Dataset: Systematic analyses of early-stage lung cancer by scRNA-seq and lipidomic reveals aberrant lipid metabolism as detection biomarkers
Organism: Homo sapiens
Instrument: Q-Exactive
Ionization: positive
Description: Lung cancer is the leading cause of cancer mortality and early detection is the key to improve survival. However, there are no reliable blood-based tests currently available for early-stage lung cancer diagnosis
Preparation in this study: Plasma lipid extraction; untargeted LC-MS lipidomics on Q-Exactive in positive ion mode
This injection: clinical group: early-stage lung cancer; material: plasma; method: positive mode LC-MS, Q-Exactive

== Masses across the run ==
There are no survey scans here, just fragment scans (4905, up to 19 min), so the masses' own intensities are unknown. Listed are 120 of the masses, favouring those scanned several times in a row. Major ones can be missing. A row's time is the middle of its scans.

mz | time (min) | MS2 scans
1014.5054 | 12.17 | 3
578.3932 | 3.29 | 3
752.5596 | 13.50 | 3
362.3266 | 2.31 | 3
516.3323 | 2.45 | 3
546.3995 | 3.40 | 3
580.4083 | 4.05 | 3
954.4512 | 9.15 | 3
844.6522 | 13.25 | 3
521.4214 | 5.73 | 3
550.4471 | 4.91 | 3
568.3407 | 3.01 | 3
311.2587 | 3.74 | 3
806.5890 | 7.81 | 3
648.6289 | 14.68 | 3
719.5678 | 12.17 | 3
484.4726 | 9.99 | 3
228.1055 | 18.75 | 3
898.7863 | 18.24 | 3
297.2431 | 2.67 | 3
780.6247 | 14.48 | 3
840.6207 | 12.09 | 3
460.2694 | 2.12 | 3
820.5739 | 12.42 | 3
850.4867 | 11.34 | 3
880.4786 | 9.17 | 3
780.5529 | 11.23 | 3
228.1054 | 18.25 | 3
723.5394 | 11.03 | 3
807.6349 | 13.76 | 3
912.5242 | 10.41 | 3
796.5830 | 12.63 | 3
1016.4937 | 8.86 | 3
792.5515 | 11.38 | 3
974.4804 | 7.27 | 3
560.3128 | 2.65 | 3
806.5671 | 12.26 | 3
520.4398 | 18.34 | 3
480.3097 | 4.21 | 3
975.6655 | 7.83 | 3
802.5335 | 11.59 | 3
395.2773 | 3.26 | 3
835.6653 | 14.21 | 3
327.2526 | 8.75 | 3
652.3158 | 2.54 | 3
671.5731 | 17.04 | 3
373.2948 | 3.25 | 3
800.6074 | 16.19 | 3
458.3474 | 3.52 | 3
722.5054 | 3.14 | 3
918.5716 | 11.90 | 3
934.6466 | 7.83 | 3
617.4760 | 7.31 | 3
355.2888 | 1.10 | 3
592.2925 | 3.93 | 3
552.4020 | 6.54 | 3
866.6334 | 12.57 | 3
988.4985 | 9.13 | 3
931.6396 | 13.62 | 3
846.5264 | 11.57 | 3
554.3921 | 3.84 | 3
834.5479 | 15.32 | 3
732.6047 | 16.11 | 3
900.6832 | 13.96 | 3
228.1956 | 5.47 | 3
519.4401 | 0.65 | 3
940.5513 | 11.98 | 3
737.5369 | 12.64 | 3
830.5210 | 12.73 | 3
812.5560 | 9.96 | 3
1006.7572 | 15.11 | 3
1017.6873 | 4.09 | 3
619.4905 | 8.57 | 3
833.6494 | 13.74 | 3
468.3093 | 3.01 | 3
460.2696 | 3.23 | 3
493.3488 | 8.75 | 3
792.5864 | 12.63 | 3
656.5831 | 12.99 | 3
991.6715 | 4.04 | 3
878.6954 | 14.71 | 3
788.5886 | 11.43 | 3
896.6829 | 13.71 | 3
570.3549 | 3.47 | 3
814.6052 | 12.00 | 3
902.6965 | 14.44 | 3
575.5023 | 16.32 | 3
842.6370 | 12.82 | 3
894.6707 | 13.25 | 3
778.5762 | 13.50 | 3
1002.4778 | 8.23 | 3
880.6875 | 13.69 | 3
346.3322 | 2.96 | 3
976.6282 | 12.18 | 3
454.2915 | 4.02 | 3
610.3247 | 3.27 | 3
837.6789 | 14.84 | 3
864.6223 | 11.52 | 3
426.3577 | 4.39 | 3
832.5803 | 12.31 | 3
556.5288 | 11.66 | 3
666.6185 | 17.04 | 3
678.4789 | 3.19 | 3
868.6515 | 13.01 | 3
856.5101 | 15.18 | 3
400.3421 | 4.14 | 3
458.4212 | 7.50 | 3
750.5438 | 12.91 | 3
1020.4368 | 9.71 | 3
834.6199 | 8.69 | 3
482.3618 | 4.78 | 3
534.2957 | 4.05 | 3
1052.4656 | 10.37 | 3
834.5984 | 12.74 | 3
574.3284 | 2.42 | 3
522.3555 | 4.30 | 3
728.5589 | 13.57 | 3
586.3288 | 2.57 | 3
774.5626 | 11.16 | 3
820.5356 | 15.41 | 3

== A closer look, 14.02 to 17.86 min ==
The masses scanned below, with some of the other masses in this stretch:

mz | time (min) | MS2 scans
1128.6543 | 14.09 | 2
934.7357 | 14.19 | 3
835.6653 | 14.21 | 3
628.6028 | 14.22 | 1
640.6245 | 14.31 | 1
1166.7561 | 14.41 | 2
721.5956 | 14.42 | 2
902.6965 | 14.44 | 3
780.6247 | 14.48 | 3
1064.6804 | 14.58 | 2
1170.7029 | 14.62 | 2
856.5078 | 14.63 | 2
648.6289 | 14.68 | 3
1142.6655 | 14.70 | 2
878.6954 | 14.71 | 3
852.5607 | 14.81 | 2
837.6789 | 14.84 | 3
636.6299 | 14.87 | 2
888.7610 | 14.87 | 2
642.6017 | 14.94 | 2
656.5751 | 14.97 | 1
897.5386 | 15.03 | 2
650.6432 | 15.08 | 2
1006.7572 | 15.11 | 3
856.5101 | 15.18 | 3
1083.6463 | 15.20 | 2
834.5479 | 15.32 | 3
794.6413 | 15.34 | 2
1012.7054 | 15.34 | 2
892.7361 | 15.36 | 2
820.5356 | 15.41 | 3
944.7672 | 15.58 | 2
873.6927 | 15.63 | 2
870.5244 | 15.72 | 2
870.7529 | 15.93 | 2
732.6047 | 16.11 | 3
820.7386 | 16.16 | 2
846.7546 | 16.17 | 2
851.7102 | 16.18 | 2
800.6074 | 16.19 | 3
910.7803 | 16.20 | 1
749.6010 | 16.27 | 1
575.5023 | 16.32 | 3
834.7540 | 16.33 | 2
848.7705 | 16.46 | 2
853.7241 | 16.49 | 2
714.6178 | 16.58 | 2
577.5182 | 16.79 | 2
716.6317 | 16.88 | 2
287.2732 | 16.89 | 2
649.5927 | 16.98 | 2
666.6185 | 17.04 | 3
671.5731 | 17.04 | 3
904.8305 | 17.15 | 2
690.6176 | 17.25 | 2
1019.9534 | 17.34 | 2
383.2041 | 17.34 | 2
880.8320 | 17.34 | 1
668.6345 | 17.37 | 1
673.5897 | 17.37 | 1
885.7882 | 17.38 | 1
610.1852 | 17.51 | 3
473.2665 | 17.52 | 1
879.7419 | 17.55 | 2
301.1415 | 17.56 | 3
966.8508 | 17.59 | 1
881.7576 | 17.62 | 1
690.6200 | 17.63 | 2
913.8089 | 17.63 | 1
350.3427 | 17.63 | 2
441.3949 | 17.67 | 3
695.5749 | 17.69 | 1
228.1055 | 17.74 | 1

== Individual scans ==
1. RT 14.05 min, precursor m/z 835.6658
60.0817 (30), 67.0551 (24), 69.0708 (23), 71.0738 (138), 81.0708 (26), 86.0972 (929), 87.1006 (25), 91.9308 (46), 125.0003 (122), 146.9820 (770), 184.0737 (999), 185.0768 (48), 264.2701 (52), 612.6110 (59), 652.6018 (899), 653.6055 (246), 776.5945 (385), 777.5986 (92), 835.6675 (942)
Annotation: Composition C47H93N2NaO6P+; not identified further. Class: Sphingolipids.
Annotated peaks:
- 86.0972 C5H12N+
- 264.2701 C18H34N+
- 776.5945 C44H84NNaO6P+ (C3H9N lost)
- 835.6675 C47H93N2NaO6P+ (precursor)

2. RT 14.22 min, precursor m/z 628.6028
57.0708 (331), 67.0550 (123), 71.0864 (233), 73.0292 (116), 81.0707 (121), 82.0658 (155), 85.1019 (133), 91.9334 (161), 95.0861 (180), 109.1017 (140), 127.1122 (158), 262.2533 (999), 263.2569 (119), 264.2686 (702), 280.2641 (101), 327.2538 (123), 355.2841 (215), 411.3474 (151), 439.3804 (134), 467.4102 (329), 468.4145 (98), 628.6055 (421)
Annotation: ceramide; Cer 42:3;O2; C42H79NO3; [M+H-H2O]+. Only the total of carbons and double bonds is known.
Annotated peaks:
- 57.0708 C4H9+
- 67.0550 C5H7+
- 71.0864 C5H11+
- 73.0292 C3H5O2+
- 81.0707 C6H9+
- 82.0658 C5H8N+
- 85.1019 C6H13+
- 95.0861 C7H11+
- 109.1017 C8H13+
- 127.1122 C8H15O+
- 262.2533 C18H32N+
- 264.2686 C18H34N+
- 280.2641 C18H34NO+
- 628.6055 C42H78NO2+ (precursor)

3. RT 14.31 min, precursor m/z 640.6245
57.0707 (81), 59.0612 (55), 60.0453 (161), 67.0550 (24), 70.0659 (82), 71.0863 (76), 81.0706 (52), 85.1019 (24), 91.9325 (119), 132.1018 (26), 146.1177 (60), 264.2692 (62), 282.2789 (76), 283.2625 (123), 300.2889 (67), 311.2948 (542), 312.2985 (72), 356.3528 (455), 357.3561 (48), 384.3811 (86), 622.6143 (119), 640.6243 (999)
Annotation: Best ion formula, uncertain: C40H82NO4+.
Annotated peaks:
- 57.0707 C4H9+
- 60.0453 C2H6NO+
- 67.0550 C5H7+
- 70.0659 C4H8N+
- 71.0863 C5H11+
- 81.0706 C6H9+
- 85.1019 C6H13+
- 132.1018 C6H14NO2+
- 146.1177 C7H16NO2+
- 264.2692 C18H34N+
- 282.2789 C18H36NO+
- 283.2625 C18H35O2+
- 300.2889 C18H38NO2+
- 311.2948 C20H39O2+
- 356.3528 C22H46NO2+
- 622.6143 C40H80NO3+ (H2O lost)
- 640.6243 C40H82NO4+ (precursor)

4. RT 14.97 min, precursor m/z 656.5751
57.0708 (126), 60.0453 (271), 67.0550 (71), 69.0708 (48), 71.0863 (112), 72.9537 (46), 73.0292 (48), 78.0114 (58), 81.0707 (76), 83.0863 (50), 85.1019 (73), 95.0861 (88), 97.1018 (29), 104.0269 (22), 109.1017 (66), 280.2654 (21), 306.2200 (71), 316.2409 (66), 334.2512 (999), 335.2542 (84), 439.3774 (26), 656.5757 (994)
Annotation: Composition C41H79KNO2+; not identified further. Another ion of the same compound would help confirm this.
Annotated peaks:
- 57.0708 C4H9+
- 60.0453 C2H6NO+
- 67.0550 C5H7+
- 69.0708 C5H9+
- 71.0863 C5H11+
- 73.0292 C3H5O2+
- 81.0707 C6H9+
- 83.0863 C6H11+
- 85.1019 C6H13+
- 95.0861 C7H11+
- 109.1017 C8H13+
- 306.2200 C17H33KNO+
- 316.2409 C19H35KN+
- 334.2512 C19H37KNO+
- 656.5757 C41H79KNO2+ (precursor)

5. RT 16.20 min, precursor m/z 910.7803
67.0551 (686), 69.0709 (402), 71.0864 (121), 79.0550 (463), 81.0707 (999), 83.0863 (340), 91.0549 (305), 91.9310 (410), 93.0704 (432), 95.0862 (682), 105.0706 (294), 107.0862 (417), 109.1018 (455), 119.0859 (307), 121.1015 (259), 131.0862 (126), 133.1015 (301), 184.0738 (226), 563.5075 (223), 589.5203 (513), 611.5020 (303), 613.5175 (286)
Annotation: Ion C58H104NO6+, likely [M+NH4]+ of C58H100O6; structure open. Class: Glycerolipids.
Annotated peaks:
- 67.0551 C5H7+
- 69.0709 C5H9+
- 71.0864 C5H11+
- 79.0550 C6H7+
- 81.0707 C6H9+
- 83.0863 C6H11+
- 91.0549 C7H7+
- 93.0704 C7H9+
- 95.0862 C7H11+
- 105.0706 C8H9+
- 107.0862 C8H11+
- 109.1018 C8H13+
- 119.0859 C9H11+
- 121.1015 C9H13+
- 131.0862 C10H11+
- 133.1015 C10H13+
- 563.5075 C36H67O4+
- 589.5203 C38H69O4+
- 611.5020 C40H67O4+
- 613.5175 C40H69O4+

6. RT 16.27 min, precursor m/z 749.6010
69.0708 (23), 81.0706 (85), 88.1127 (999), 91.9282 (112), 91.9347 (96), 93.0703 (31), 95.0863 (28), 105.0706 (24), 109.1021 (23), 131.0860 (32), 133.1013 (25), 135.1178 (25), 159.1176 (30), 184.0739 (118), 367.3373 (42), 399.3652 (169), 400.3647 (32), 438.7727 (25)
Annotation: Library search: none. Formula: undetermined. Fragments with one fitting formula: 88.1127 C5H14N+, 81.0706 C6H9+.

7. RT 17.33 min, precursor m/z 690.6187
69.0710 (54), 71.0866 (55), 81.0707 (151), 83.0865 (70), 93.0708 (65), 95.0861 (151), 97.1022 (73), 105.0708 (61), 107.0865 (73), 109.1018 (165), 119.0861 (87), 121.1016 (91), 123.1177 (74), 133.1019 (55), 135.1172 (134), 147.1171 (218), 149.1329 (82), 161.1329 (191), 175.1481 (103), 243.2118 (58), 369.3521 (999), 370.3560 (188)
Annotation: Composition C45H81NNaO2+; not identified further. Another ion of the same compound would help confirm this.
Annotated peaks:
- 69.0710 C5H9+
- 71.0866 C5H11+
- 81.0707 C6H9+
- 83.0865 C6H11+
- 93.0708 C7H9+
- 95.0861 C7H11+
- 97.1022 C7H13+
- 105.0708 C8H9+
- 107.0865 C8H11+
- 109.1018 C8H13+
- 119.0861 C9H11+
- 121.1016 C9H13+
- 123.1177 C9H15+
- 133.1019 C10H13+
- 135.1172 C10H15+
- 147.1171 C11H15+
- 149.1329 C11H17+
- 161.1329 C12H17+
- 175.1481 C13H19+
- 243.2118 C18H27+

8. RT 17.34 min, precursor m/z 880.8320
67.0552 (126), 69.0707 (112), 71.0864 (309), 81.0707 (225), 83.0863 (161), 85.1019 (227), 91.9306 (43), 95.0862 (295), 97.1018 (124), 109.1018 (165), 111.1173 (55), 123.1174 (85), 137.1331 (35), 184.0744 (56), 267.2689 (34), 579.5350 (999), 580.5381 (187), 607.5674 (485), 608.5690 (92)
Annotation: [M+NH4]+ of TG 52:0, C55H106O6 (rule-based lipid annotation).
Annotated peaks:
- 67.0552 C5H7+
- 69.0707 C5H9+
- 71.0864 C5H11+
- 81.0707 C6H9+
- 83.0863 C6H11+
- 85.1019 C6H13+
- 95.0862 C7H11+
- 97.1018 C7H13+
- 109.1018 C8H13+
- 111.1173 C8H15+
- 123.1174 C9H15+
- 579.5350 C37H71O4+
- 607.5674 C39H75O4+

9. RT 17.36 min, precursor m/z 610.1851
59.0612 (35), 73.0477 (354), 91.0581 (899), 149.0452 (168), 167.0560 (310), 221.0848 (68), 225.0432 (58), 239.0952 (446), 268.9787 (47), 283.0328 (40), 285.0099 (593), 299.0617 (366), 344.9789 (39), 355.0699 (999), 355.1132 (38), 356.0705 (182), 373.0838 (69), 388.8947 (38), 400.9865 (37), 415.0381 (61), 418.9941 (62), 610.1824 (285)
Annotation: Likely siloxane background ion.

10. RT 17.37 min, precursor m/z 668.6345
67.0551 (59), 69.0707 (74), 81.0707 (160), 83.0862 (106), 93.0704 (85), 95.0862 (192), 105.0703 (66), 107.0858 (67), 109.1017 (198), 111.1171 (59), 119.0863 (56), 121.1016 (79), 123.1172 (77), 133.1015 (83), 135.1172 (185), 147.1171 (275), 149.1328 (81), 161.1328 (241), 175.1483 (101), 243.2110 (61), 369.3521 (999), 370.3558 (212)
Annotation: [M+NH4]+ of CE 18:1, C45H78O2 (rule-based lipid annotation). The chain is known only by its carbons and double bonds.
Annotated peaks:
- 67.0551 C5H7+
- 69.0707 C5H9+
- 81.0707 C6H9+
- 83.0862 C6H11+
- 93.0704 C7H9+
- 95.0862 C7H11+
- 105.0703 C8H9+
- 107.0858 C8H11+
- 109.1017 C8H13+
- 111.1171 C8H15+
- 119.0863 C9H11+
- 121.1016 C9H13+
- 123.1172 C9H15+
- 133.1015 C10H13+
- 135.1172 C10H15+
- 147.1171 C11H15+
- 149.1328 C11H17+
- 161.1328 C12H17+
- 175.1483 C13H19+
- 243.2110 C18H27+
- 369.3521 C27H45+

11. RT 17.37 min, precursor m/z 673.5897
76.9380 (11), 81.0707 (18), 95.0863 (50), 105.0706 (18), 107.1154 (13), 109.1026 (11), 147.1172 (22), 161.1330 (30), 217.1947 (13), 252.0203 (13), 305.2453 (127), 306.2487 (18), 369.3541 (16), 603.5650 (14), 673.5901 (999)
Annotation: Comes out with scan 10, and together they fit one molecule, C45H78O2, as [M+NH4]+ there and [M+Na]+ here. So this ion is probably C45H78NaO2+.
Annotated peaks:
- 81.0707 C6H9+
- 95.0863 C7H11+
- 105.0706 C8H9+
- 109.1026 C8H13+
- 147.1172 C11H15+
- 161.1330 C12H17+
- 305.2453 C18H34NaO2+
- 673.5901 C45H78NaO2+ (precursor)

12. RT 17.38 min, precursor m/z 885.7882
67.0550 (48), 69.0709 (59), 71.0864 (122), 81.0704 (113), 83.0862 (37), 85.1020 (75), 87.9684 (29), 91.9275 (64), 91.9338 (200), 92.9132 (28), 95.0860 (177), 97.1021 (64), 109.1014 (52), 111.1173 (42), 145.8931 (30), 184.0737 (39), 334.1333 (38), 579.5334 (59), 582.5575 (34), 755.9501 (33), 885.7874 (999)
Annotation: Comes out with scan 8, and together they fit one molecule, C55H106O6, as [M+NH4]+ there and [M+Na]+ here. So this ion is probably C55H106NaO6+.
Annotated peaks:
- 67.0550 C5H7+
- 69.0709 C5H9+
- 71.0864 C5H11+
- 81.0704 C6H9+
- 83.0862 C6H11+
- 85.1020 C6H13+
- 95.0860 C7H11+
- 97.1021 C7H13+
- 109.1014 C8H13+
- 111.1173 C8H15+
- 885.7874 C55H106NaO6+ (precursor)

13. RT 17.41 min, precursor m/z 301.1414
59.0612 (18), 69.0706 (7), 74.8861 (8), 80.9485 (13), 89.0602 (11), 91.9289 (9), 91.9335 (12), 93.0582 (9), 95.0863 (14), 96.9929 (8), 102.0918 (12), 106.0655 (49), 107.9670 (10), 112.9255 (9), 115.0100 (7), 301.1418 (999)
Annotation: Best ion formula, uncertain: C16H22NaO4+. A better scan would help confirm this.

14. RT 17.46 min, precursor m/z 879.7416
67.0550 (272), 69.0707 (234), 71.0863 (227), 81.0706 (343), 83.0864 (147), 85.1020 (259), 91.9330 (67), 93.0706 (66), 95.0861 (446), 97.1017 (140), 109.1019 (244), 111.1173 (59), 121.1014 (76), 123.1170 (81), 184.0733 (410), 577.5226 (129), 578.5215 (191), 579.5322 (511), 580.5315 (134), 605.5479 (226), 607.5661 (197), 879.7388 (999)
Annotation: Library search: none. Formula: undetermined. Fragments with one fitting formula: 111.1173 C8H15+, 109.1019 C8H13+, 97.1017 C7H13+, 95.0861 C7H11+, 93.0706 C7H9+, 85.1020 C6H13+, 83.0864 C6H11+, 81.0706 C6H9+, 71.0863 C5H11+, 69.0707 C5H9+, 67.0550 C5H7+.

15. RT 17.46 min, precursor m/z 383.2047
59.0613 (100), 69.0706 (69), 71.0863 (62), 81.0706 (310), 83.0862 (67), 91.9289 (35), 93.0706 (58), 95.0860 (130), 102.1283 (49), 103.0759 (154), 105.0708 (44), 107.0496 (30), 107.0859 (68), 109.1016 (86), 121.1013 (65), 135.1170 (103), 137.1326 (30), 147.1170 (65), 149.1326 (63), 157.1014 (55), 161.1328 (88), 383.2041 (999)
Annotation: Likely Tributyl citrate, CCCCOC(=O)CC(O)(CC(=O)OCCCC)C(=O)OCCCC (C18H32O7, [M+Na]+).
Annotated peaks:
- 69.0706 C5H9+
- 71.0863 C5H11+
- 81.0706 C6H9+
- 83.0862 C6H11+
- 93.0706 C7H9+
- 95.0860 C7H11+
- 103.0759 C5H11O2+ (piece *C(=O)OCCCC)
- 105.0708 C8H9+
- 107.0496 C7H7O+
- 107.0859 C8H11+
- 109.1016 C8H13+
- 121.1013 C9H13+
- 135.1170 C10H15+
- 137.1326 C10H17+
- 147.1170 C11H15+
- 149.1326 C11H17+
- 157.1014 C12H13+
- 161.1328 C12H17+
- 383.2041 C18H32NaO7+ (precursor)
Chance of each structure for C18H32O7 [M+Na]+:
- Tributyl citrate, CCCCOC(=O)CC(O)(CC(=O)OCCCC)C(=O)OCCCC (0.76)
- something else (0.24)

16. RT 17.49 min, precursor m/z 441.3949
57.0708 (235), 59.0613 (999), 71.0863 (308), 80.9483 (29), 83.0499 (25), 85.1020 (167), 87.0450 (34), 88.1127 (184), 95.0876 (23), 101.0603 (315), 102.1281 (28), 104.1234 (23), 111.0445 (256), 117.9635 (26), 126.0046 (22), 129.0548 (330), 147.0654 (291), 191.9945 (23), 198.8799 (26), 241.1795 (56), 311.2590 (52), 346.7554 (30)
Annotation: Ion C27H53O4+, likely [M+H]+ of C27H52O4; structure open. Class: Fatty Acyls.
Annotated peaks:
- 57.0708 C4H9+
- 71.0863 C5H11+
- 85.1020 C6H13+
- 101.0603 C5H9O2+
- 111.0445 C6H7O2+
- 129.0548 C6H9O3+
- 147.0654 C6H11O4+
- 241.1795 C14H25O3+
- 311.2590 C19H35O3+ (C8H18O lost)
Chance of each structure for C27H52O4 [M+H]+:
- CCCCCCCCCCCCCOC(=O)CCCCC(=O)OCCCCCCCC (in silico) (0.14)
- something else (0.86)

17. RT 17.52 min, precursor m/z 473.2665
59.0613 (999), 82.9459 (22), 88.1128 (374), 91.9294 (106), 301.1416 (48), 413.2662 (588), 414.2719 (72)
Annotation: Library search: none. Formula candidates: C23H41N2O6S+, score 0.09. Fragments with one fitting formula: 88.1128 C5H14N+, 59.0613 C2H7N2+.

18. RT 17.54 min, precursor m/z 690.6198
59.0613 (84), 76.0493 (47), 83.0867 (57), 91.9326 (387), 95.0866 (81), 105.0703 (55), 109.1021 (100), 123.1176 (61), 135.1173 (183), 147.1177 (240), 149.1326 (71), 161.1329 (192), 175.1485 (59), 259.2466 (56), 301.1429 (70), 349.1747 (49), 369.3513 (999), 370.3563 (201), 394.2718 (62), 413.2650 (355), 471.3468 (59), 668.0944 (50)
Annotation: CE 20:4, C47H76O2, [M+NH4]+; cholesteryl ester by its class-specific fragments.
Annotated peaks:
- 83.0867 C6H11+
- 95.0866 C7H11+
- 105.0703 C8H9+
- 109.1021 C8H13+
- 123.1176 C9H15+
- 135.1173 C10H15+
- 147.1177 C11H15+
- 149.1326 C11H17+
- 161.1329 C12H17+
- 175.1485 C13H19+
- 369.3513 C27H45+

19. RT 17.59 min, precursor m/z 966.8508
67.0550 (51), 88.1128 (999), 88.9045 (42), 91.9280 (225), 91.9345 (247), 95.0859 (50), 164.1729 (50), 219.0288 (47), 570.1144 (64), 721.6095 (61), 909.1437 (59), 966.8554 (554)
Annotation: Best ion formula, uncertain: C62H112NO6+.
Annotated peaks:
- 67.0550 C5H7+
- 95.0859 C7H11+
- 219.0288 C11H7O5+
- 966.8554 C62H112NO6+ (precursor)

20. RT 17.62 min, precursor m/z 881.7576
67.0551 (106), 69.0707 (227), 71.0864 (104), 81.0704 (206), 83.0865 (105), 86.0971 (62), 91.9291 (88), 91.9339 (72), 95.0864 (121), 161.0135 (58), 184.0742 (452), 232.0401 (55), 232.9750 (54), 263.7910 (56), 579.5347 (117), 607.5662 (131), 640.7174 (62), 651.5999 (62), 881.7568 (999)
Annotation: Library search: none. Formula: undetermined. Fragments with one fitting formula: 95.0864 C7H11+, 86.0971 C5H12N+, 83.0865 C6H11+, 81.0704 C6H9+, 71.0864 C5H11+, 69.0707 C5H9+, 67.0551 C5H7+.

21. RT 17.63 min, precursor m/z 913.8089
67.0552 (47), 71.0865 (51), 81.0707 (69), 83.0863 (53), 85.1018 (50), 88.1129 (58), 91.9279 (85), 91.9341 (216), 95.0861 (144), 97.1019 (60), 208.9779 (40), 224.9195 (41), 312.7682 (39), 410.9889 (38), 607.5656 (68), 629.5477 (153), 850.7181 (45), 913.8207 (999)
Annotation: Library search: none. Formula: undetermined. Fragments with one fitting formula: 97.1019 C7H13+, 95.0861 C7H11+, 88.1129 C5H14N+, 85.1018 C6H13+, 83.0863 C6H11+, 81.0707 C6H9+, 71.0865 C5H11+, 67.0552 C5H7+.

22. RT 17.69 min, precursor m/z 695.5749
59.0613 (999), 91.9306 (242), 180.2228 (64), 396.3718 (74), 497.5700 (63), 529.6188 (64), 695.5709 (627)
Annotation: Elutes with scan 18, and the two masses fit one molecule, C47H76O2, as [M+NH4]+ there and [M+Na]+ here. That would make the ion C47H76NaO2+.

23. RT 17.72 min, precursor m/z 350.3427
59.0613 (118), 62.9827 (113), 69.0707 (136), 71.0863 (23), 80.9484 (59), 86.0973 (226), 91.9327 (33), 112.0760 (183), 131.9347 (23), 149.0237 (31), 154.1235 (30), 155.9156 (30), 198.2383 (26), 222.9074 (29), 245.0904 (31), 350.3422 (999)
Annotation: Ion C23H44NO+, likely [M+H]+ of C23H43NO; structure open. Class: Piperidines.
Annotated peaks:
- 69.0707 C5H9+
- 71.0863 C5H11+
- 86.0973 C5H12N+
- 112.0760 C6H10NO+
- 154.1235 C9H16NO+ (C14H28 lost)
- 350.3422 C23H44NO+ (precursor)

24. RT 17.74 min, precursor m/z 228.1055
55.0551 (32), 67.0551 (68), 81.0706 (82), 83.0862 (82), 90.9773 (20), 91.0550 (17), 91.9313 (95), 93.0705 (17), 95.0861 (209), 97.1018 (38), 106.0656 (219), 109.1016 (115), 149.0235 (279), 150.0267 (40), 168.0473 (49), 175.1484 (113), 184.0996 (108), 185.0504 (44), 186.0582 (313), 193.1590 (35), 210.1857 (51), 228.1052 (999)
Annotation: Best ion formula, uncertain: C11H18NO2S+. The call may need more than this one scan.
Annotated peaks:
- 55.0551 C4H7+ (C7H11NO2S lost)
- 67.0551 C5H7+ (C6H11NO2S lost)
- 81.0706 C6H9+ (C5H9NO2S lost)
- 83.0862 C6H11+ (C5H7NO2S lost)
- 91.0550 C7H7+ (C4H11NO2S lost)
- 93.0705 C7H9+ (C4H9NO2S lost)
- 95.0861 C7H11+ (C4H7NO2S lost)
- 97.1018 C7H13+ (C4H5NO2S lost)
- 106.0656 C7H8N+ (C4H10O2S lost)
- 109.1016 C8H13+ (C3H5NO2S lost)
- 168.0473 C8H10NOS+ (C3H8O lost)
- 186.0582 C8H12NO2S+ (C3H6 lost)
- 228.1052 C11H18NO2S+ (precursor)

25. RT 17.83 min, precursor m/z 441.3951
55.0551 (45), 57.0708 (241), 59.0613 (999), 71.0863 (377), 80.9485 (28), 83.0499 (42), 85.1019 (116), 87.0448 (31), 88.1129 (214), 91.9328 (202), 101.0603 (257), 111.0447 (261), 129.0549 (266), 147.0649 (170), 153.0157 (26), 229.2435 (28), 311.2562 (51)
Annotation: Ion C27H53O4+, likely [M+H]+ of C27H52O4; structure open. Class: Fatty Acyls.
Annotated peaks:
- 55.0551 C4H7+
- 57.0708 C4H9+
- 71.0863 C5H11+
- 83.0499 C5H7O+
- 85.1019 C6H13+
- 101.0603 C5H9O2+
- 111.0447 C6H7O2+
- 129.0549 C6H9O3+
- 147.0649 C6H11O4+
Chance of each structure for C27H52O4 [M+H]+:
- CCCCCCCCCCCCCOC(=O)CCCCC(=O)OCCCCCCCC (in silico) (0.14)
- something else (0.86)

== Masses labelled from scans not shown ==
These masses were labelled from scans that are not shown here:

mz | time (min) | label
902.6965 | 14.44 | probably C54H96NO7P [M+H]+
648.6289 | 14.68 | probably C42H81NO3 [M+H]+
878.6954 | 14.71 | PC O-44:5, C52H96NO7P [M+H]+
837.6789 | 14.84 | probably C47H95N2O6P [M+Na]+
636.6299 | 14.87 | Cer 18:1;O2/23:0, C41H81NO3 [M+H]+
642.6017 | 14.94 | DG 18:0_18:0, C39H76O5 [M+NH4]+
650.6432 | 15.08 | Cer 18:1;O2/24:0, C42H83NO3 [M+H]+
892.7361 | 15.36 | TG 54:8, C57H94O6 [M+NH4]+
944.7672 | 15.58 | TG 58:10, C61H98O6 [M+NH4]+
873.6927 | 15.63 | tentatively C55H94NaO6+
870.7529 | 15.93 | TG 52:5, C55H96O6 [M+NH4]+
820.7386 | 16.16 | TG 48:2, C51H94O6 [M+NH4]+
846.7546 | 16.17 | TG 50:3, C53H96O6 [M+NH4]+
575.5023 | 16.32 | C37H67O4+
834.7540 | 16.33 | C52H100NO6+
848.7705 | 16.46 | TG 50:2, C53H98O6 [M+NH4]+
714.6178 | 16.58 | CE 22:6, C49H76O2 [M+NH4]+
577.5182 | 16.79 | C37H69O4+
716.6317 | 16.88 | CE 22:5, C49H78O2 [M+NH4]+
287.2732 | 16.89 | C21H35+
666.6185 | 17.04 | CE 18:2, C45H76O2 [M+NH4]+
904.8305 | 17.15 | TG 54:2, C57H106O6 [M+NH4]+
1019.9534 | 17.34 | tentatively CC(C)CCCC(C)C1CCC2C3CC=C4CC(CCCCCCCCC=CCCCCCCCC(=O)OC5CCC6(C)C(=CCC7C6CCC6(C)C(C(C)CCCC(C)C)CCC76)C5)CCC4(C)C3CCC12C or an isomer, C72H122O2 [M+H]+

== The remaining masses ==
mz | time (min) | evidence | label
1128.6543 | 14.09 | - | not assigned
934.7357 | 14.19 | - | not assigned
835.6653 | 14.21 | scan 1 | C47H93N2NaO6P+
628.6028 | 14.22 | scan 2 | Cer 42:3;O2, C42H79NO3 [M+H-H2O]+
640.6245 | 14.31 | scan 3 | tentatively C40H82NO4+
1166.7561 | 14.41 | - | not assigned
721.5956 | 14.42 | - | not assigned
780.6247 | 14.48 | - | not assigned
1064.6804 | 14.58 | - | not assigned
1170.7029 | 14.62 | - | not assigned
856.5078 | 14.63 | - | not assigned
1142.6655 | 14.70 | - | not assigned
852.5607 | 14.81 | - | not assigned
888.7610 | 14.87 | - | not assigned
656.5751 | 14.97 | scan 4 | probably C41H79KNO2+
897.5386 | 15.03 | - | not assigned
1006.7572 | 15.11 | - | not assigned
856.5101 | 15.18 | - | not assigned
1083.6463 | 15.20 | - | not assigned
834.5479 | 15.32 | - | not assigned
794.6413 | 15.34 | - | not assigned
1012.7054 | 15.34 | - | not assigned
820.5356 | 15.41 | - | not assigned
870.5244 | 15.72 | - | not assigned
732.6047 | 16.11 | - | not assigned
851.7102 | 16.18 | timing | probably [M+Na]+ of the molecule that gives 846.7546 (TG 50:3)
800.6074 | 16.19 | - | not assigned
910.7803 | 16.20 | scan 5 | probably C58H100O6 [M+NH4]+
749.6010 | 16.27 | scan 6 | not assigned
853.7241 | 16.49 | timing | probably [M+Na]+ of the molecule that gives 848.7705 (TG 50:2)
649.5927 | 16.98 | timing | probably [M+H]+ of the molecule that gives 666.6185 (CE 18:2)
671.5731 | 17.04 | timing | probably [M+Na]+ of the molecule that gives 666.6185 (CE 18:2)
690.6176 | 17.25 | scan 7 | probably C45H81NNaO2+
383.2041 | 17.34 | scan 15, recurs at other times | likely Tributyl citrate, C18H32O7 [M+Na]+, usually a lab contaminant (perhaps background, or a peak's tail)
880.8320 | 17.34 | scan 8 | TG 52:0, C55H106O6 [M+NH4]+
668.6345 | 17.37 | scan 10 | CE 18:1, C45H78O2 [M+NH4]+
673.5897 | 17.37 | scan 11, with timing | probably [M+Na]+ of the molecule that gives 668.6345 (CE 18:1)
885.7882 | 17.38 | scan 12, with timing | probably [M+Na]+ of the molecule that gives 880.8320 (TG 52:0)
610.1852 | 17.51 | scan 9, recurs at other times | probably a siloxane background ion (perhaps background, or a peak's tail)
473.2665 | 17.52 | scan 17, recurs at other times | not assigned (perhaps background, or a peak's tail)
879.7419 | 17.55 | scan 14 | not assigned
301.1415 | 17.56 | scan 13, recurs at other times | tentatively C16H22NaO4+ (perhaps background, or a peak's tail)
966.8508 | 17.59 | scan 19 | tentatively C62H112NO6+
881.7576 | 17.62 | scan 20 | not assigned
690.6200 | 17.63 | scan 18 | CE 20:4, C47H76O2 [M+NH4]+
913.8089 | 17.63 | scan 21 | not assigned
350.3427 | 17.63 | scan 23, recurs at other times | probably C23H43NO [M+H]+ (perhaps background, or a peak's tail)
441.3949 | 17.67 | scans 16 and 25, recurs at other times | probably C27H52O4 [M+H]+ (perhaps background, or a peak's tail)
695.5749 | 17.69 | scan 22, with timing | probably [M+Na]+ of the molecule that gives 690.6200 (CE 20:4)
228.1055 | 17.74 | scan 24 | tentatively C11H18NO2S+

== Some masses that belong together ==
- At 16.17 min, 2 masses probably come from one molecule, TG 50:3 (C53H96O6): 846.7546 [M+NH4]+ and 851.7102 [M+Na]+.
- At 16.46 min, 2 masses probably come from one molecule, TG 50:2 (C53H98O6): 848.7705 [M+NH4]+ and 853.7241 [M+Na]+.
- At 17.04 min, 3 masses probably come from one molecule, CE 18:2 (C45H76O2): 666.6185 [M+NH4]+, 649.5927 [M+H]+ and 671.5731 [M+Na]+.
- At 17.34 min, 2 masses probably come from one molecule, TG 52:0 (C55H106O6): 880.8320 [M+NH4]+ and 885.7882 [M+Na]+.
- At 17.37 min, 2 masses probably come from one molecule, CE 18:1 (C45H78O2): 668.6345 [M+NH4]+ and 673.5897 [M+Na]+.
- At 17.63 min, 2 masses probably come from one molecule, CE 20:4 (C47H76O2): 690.6200 [M+NH4]+ and 695.5749 [M+Na]+.